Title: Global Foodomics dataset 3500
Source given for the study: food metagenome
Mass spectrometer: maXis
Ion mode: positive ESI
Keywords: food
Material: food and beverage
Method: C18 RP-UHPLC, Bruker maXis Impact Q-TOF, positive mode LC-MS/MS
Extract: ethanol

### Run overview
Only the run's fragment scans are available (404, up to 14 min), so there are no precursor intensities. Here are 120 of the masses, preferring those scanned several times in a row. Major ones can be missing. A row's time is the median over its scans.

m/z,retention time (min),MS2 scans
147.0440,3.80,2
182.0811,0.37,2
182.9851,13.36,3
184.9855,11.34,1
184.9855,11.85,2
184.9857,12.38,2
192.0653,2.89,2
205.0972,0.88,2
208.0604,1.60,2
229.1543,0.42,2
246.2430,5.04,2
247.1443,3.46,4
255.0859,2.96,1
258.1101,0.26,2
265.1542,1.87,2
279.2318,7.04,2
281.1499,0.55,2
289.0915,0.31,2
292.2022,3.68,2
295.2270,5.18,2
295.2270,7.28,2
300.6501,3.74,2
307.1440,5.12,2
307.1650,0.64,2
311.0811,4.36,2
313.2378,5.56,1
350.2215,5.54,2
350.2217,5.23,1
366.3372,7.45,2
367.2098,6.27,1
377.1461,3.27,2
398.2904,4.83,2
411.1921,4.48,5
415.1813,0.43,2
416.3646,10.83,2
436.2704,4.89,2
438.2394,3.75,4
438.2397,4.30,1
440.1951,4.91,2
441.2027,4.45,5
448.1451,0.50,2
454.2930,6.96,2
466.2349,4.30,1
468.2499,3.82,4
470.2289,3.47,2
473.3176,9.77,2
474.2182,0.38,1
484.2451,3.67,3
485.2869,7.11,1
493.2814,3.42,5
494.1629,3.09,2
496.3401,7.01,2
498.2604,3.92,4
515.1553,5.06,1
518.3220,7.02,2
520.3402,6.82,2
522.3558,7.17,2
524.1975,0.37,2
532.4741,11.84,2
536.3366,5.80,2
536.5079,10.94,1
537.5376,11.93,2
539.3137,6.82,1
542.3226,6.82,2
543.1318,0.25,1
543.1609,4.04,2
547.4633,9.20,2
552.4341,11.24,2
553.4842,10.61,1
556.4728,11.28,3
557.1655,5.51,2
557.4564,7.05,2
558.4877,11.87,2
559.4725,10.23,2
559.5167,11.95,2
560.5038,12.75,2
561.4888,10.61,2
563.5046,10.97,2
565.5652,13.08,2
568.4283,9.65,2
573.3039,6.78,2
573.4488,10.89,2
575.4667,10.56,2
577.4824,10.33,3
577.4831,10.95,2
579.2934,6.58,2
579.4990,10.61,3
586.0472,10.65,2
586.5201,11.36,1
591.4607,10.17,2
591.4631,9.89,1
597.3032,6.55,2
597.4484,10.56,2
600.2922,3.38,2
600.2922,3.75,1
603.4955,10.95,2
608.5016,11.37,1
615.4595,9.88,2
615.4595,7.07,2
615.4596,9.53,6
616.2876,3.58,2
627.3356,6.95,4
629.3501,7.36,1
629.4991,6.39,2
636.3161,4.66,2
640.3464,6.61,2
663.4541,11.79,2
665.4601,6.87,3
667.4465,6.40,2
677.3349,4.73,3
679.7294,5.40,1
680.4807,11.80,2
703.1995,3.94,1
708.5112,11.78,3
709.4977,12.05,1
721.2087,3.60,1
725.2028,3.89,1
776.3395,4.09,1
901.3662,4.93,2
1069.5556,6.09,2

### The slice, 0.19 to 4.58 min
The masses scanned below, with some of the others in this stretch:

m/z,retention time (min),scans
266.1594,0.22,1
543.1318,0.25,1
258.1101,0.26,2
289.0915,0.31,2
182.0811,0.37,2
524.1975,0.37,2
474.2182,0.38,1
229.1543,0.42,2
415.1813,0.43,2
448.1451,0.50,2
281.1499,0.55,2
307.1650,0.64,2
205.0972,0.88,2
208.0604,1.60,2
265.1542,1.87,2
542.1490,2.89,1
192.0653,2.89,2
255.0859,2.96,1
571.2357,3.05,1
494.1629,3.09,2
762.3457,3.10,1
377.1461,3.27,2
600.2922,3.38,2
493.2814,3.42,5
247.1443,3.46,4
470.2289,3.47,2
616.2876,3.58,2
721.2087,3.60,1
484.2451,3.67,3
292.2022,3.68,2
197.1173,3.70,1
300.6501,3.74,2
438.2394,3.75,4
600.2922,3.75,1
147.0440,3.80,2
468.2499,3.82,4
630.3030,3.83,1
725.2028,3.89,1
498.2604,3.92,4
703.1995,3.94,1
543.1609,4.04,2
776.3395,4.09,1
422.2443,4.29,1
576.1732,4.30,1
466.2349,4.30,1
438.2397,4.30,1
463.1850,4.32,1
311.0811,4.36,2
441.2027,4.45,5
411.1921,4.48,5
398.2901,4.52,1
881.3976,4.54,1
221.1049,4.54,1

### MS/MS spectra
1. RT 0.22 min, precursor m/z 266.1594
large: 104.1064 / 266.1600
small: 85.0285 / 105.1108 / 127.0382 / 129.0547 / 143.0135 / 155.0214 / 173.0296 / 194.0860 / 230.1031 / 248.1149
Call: [M]+ of C11H24NO6; a weak lead is C[N+](C)(C)CCOC1OC(CO)C(O)C(O)C1O or something close to it. A better scan would help confirm this.
Fragment ions: 266.1600: C11H24NO6+ (precursor); 127.0382: C6H7O3+; 104.1064: C5H14NO+; 85.0285: C4H5O2+

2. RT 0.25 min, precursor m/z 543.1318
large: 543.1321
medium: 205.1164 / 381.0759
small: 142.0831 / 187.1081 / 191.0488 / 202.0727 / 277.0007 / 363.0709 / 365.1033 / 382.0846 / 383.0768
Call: The ion is C21H28NaO15+. A better scan would help confirm this.

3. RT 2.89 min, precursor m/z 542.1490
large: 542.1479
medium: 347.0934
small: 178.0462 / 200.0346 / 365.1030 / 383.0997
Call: C21H29NNaO14+; most likely C21H29NO14 as [M+Na]+. No structure assigned. A better scan would help confirm this.
Fragment ions: 542.1479: C21H29NNaO14+ (precursor); 383.0997: C20H17NO7+•; 347.0934: C12H20NaO10+; 200.0346: C11H6NO3+
Possible structures for C21H29NO14 [M+Na]+ (probability): COc1ccc2c(c1)OC(OC1OC(COC3OC(CO)C(O)C(O)C3O)C(O)C(O)C1O)C(=O)N2 (in silico) 0.12; O=C1C(COC2OC(COC3OC(CO)C(O)C(O)C3O)C(O)C(O)C2O)Oc2ccccc2N1O (in silico) 0.03; something else 0.85

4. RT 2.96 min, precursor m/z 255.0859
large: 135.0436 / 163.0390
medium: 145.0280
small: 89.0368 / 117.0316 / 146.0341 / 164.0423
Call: Tentatively O=C(C=Cc1ccc(O)c(O)c1)OCC(O)CO (C12H14O6, [M+H]+). Class: Cinnamic acids and derivatives.
Fragment ions: 163.0390: C9H7O3+; 145.0280: C9H5O2+; 135.0436: C8H7O2+
Possible structures for C12H14O6 [M+H]+ (probability): O=C(C=Cc1ccc(O)c(O)c1)OCC(O)CO 0.60; O=C(C=Cc1ccc(O)c(O)c1)OC(CO)CO 0.13; something else 0.27

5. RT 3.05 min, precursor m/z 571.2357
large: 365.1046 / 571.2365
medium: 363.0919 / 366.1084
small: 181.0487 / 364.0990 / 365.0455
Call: C25H40NaO13+; most likely C25H40O13 as [M+Na]+. No structure assigned.
Fragment ions: 571.2365: C25H40NaO13+ (precursor); 365.1046: C12H22NaO11+; 363.0919: C14H19O11+; 181.0487: C9H9O4+

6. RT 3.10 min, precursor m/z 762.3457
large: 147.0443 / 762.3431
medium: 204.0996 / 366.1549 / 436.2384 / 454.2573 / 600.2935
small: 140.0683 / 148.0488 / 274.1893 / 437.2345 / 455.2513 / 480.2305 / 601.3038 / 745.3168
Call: C37H52N3O14+; most likely C37H51N3O14 as [M+H]+. No structure assigned.
Fragment ions: 762.3431: C37H52N3O14+ (precursor); 454.2573: C27H36NO5+; 366.1549: C18H24NO7+; 147.0443: C9H7O2+
Possible structures for C37H51N3O14 [M+H]+ (probability): O=C(C=Cc1ccc(OC2OC(CO)C(O)C(O)C2O)cc1)NCCCCNCCCNC(=O)C=Cc1ccc(OC2OC(CO)C(O)C(O)C2O)cc1 (in silico) 0.13; something else 0.87

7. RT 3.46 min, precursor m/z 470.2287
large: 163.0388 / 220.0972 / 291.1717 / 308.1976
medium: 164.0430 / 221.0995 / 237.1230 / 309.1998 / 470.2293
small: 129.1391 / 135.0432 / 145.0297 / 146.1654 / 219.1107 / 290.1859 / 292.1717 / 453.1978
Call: [M+H]+ of C25H31N3O6; a weak lead is NCCCN(CCCCNC(=O)C=Cc1ccc(O)c(O)c1)C(=O)C=Cc1ccc(O)c(O)c1 or something close to it.
Fragment ions: 470.2293: C25H32N3O6+ (precursor); 308.1976: C16H26N3O3+; 290.1859: C16H24N3O2+; 237.1230: C12H17N2O3+; 220.0972: C12H14NO3+; 163.0388: C9H7O3+; 146.1654: C7H20N3+

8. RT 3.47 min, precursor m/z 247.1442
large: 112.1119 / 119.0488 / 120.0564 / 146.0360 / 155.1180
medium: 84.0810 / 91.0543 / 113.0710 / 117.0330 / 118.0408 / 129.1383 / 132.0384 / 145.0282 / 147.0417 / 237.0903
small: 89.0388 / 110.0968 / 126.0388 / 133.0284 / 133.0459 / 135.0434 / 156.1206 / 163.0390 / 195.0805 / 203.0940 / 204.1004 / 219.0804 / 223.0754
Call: Ion formula probably C14H19N2O2+. Another ion of the same compound would help confirm this.
Fragment ions: 155.1180: C8H15N2O+; 146.0360: C9H6O2+•; 145.0282: C9H5O2+; 135.0434: C8H7O2+; 133.0284: C8H5O2+; 120.0564: C8H8O+•; 119.0488: C8H7O+; 118.0408: C8H6O+•; 117.0330: C8H5O+; 113.0710: C5H9N2O+; 112.1119: C7H14N+; 110.0968: C7H12N+; 91.0543: C7H7+; 89.0388: C7H5+; 84.0810: C5H10N+

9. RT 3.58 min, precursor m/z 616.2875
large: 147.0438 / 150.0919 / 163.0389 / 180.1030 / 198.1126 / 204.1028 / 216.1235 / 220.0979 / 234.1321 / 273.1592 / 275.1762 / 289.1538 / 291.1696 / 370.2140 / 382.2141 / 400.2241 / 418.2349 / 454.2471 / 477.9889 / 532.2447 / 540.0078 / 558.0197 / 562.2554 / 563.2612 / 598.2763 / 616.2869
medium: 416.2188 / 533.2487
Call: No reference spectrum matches. No confident formula. Mass differences fit H2O to 598.2763, 3 H2O to 562.2554. Fragments with one fitting formula: 150.0919 C9H12NO+.

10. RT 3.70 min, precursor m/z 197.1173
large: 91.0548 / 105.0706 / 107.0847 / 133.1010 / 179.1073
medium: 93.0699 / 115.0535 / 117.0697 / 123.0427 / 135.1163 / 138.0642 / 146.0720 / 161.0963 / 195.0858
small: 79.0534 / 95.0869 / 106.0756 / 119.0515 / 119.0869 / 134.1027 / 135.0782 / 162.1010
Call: [M+H]+ of C11H16O3, probably Loliolide, CC1(C)CC(O)CC2(C)OC(=O)C=C12.
Fragment ions: 179.1073: C11H15O2+; 161.0963: C11H13O+; 146.0720: C10H10O+•; 135.1163: C10H15+; 133.1010: C10H13+; 117.0697: C9H9+; 115.0535: C9H7+; 107.0847: C8H11+; 105.0706: C8H9+; 93.0699: C7H9+; 91.0548: C7H7+; 79.0534: C6H7+
Possible structures for C11H16O3 [M+H]+ (probability): Loliolide, CC1(C)CC(O)CC2(C)OC(=O)C=C12 0.87; something else 0.13

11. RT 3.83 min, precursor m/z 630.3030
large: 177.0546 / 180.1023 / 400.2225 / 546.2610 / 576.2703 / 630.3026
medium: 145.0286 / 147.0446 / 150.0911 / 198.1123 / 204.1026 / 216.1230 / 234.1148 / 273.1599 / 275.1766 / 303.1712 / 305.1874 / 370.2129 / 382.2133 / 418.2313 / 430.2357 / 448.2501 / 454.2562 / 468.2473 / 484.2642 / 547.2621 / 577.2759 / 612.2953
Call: C32H44N3O10+; most likely C32H43N3O10 as [M+H]+. No structure assigned.
Fragment ions: 630.3026: C32H44N3O10+ (precursor); 576.2703: C32H38N3O7+; 546.2610: C31H36N3O6+; 484.2642: C23H38N3O8+; 468.2473: C26H34N3O5+; 448.2501: C31H32N2O+•; 430.2357: C25H34O6+•; 418.2313: C19H34N2O8+•; 400.2225: C22H30N3O4+; 382.2133: C22H28N3O3+; 370.2129: C21H28N3O3+; 305.1874: C20H23N3+•; 303.1712: C17H23N2O3+; 273.1599: C16H21N2O2+; 234.1148: C16H14N2+•; 216.1230: C10H18NO4+; 204.1026: C12H14NO2+; 198.1123: C10H16NO3+; 180.1023: C10H14NO2+; 177.0546: C10H9O3+; 150.0911: C9H12NO+; 147.0446: C9H7O2+; 145.0286: C9H5O2+

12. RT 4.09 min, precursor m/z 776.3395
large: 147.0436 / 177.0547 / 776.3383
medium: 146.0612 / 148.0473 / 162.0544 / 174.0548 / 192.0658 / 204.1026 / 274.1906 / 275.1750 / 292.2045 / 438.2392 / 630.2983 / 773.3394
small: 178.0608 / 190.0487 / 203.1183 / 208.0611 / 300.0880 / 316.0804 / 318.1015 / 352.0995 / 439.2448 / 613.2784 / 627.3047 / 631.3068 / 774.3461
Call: C41H50N3O12+; most likely C41H49N3O12 as [M+H]+. No structure assigned.
Fragment ions: 776.3383: C41H50N3O12+ (precursor); 630.2983: C39H40N3O5+; 627.3047: C37H43N2O7+; 613.2784: C37H41O8+; 439.2448: C22H35N2O7+; 438.2392: C25H32N3O4+; 318.1015: C22H12N3+; 316.0804: C16H14NO6+; 275.1750: C16H23N2O2+; 274.1906: C16H24N3O+; 208.0611: C10H10NO4+; 204.1026: C12H14NO2+; 203.1183: C12H15N2O+; 192.0658: C10H10NO3+; 177.0547: C10H9O3+; 174.0548: C10H8NO2+; 162.0544: C9H8NO2+; 147.0436: C9H7O2+

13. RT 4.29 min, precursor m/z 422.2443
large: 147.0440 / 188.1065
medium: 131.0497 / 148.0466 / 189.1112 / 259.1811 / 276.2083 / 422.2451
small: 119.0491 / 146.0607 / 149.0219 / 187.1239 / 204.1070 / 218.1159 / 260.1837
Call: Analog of Dicoumaroyl Spermidine (O=C(C=Cc1ccc(O)cc1)NCCCCNCCCNC(=O)C=Cc1ccc(O)cc1); mass difference -15.9949, -O. That gives C25H31N3O3 ([M+H]+). The formula is firmer than the structure.
Fragment ions: 422.2451: C25H32N3O3+ (precursor); 276.2083: C18H28O2+•; 259.1811: C16H23N2O+; 188.1065: C12H14NO+; 147.0440: C9H7O2+; 131.0497: C9H7O+; 119.0491: C8H7O+

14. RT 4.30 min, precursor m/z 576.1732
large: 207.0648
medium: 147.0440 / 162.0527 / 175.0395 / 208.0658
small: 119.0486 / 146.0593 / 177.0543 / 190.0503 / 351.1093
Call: The ion is C27H30NO13+.
Fragment ions: 207.0648: C11H11O4+; 175.0395: C10H7O3+; 147.0440: C9H7O2+; 146.0593: C9H8NO+

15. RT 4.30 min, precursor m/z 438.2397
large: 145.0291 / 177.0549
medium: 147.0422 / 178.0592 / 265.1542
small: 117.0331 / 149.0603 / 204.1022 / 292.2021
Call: Tentatively Dicoumaroyl Spermidine, O=C(C=Cc1ccc(O)cc1)NCCCCNCCCNC(=O)C=Cc1ccc(O)cc1 (C25H31N3O4, [M+H]+).
Fragment ions: 265.1542: C14H21N2O3+; 177.0549: C10H9O3+; 149.0603: C9H9O2+; 145.0291: C9H5O2+; 117.0331: C8H5O+
Possible structures for C25H31N3O4 [M+H]+ (probability): Dicoumaroyl Spermidine, O=C(C=Cc1ccc(O)cc1)NCCCCNCCCNC(=O)C=Cc1ccc(O)cc1 0.55; NCCCNCCCCN(C(=O)C=Cc1ccc(O)cc1)C(=O)C=Cc1ccc(O)cc1 0.04; something else 0.41

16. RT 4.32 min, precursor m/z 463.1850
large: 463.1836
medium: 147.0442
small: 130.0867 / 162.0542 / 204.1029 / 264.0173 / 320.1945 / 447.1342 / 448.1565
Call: The ion is C24H28N2NaO6+. Another ion of the same compound would help confirm this.

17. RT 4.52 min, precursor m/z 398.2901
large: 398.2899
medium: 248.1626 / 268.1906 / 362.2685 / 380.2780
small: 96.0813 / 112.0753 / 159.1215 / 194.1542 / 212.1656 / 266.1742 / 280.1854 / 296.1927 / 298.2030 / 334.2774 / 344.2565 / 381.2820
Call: C22H40NO5+; most likely C22H39NO5 as [M+H]+. No structure assigned.
Fragment ions: 398.2899: C22H40NO5+ (precursor); 380.2780: C22H38NO4+; 362.2685: C22H36NO3+; 268.1906: C15H26NO3+; 266.1742: C15H24NO3+; 194.1542: C12H20NO+; 112.0753: C6H10NO+; 96.0813: C6H10N+

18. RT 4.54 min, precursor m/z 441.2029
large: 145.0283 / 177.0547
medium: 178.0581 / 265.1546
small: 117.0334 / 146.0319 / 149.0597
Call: Neutral formula C24H28N2O6 ([M+H]+); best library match Diferuloyl putrescine, SMILES COc1cc(C=CC(=O)NCCCCNC(=O)C=Cc2ccc(O)c(OC)c2)ccc1O. (Phenols).
Fragment ions: 265.1546: C14H21N2O3+ (piece *NCCCCNC(=O)C=Cc1ccc(O)c(OC)c1); 177.0547: C10H9O3+ feruloyl acylium; 149.0597: C9H9O2+ (piece *C=Cc1ccc(O)c(OC)c1); 145.0283: C9H5O2+; 117.0334: C8H5O+

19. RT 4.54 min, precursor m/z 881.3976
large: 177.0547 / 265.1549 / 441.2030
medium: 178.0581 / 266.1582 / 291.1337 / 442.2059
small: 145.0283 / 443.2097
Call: The ion is C48H57N4O12+.
Fragment ions: 441.2030: C24H29N2O6+; 291.1337: C15H19N2O4+; 265.1549: C14H21N2O3+; 177.0547: C10H9O3+

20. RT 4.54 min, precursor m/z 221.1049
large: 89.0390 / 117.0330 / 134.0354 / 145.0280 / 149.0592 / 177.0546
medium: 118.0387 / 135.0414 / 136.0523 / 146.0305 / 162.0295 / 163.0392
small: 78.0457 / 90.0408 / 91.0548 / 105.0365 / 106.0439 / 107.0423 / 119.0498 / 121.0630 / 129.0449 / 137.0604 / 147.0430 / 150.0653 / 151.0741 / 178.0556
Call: Probably not a sample metabolite as such: calcium adduct ion, CaC6H19N3O3+.

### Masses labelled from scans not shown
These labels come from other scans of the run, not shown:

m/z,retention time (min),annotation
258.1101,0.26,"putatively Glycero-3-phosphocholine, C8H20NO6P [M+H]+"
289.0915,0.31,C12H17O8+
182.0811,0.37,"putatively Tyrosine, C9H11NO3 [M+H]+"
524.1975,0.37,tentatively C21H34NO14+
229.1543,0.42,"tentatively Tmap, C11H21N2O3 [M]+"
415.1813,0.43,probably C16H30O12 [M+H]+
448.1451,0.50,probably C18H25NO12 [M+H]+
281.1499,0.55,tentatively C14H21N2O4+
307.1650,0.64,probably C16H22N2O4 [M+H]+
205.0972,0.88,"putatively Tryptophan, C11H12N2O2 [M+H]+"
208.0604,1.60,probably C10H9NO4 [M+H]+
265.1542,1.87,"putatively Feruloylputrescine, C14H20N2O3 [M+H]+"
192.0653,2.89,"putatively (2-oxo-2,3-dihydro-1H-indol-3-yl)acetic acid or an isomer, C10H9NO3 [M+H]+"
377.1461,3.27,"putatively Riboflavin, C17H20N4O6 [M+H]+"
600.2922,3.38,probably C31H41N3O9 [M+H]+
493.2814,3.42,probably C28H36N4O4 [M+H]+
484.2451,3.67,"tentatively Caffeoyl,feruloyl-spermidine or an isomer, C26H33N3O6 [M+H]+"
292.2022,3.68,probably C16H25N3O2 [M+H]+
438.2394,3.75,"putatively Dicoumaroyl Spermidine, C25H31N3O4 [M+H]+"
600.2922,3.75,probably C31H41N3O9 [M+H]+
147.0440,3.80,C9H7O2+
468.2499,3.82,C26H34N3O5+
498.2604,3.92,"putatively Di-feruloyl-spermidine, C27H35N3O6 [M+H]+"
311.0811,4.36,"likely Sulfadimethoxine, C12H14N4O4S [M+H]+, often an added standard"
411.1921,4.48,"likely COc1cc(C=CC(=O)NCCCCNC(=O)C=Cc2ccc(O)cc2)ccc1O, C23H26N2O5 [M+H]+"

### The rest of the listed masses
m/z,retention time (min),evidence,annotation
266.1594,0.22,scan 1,"tentatively C[N+](C)(C)CCOC1OC(CO)C(O)C(O)C1O or an isomer, C11H24NO6 [M]+"
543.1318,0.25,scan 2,probably C21H28NaO15+
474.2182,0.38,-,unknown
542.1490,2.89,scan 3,probably C21H29NO14 [M+Na]+
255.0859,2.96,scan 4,"tentatively O=C(C=Cc1ccc(O)c(O)c1)OCC(O)CO, C12H14O6 [M+H]+"
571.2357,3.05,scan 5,probably C25H40O13 [M+Na]+
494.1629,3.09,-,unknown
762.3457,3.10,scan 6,probably C37H51N3O14 [M+H]+
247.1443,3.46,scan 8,tentatively C14H19N2O2+
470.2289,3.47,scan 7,"tentatively NCCCN(CCCCNC(=O)C=Cc1ccc(O)c(O)c1)C(=O)C=Cc1ccc(O)c(O)c1 or an isomer, C25H31N3O6 [M+H]+"
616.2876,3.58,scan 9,unknown
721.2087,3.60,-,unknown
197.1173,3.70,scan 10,"likely Loliolide, C11H16O3 [M+H]+"
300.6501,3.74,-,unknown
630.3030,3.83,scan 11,probably C32H43N3O10 [M+H]+
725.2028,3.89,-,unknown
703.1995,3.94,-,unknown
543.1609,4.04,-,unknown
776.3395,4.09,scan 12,probably C41H49N3O12 [M+H]+
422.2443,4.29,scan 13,probably C25H31N3O3 [M+H]+
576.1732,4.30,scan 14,C27H30NO13+
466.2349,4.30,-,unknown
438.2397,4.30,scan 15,"tentatively Dicoumaroyl Spermidine, C25H31N3O4 [M+H]+"
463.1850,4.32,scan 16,probably C24H28N2NaO6+
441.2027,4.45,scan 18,"putatively Diferuloyl putrescine, C24H28N2O6 [M+H]+"
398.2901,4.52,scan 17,probably C22H39NO5 [M+H]+
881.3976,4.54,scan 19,C48H57N4O12+
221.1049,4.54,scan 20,probably a calcium adduct ion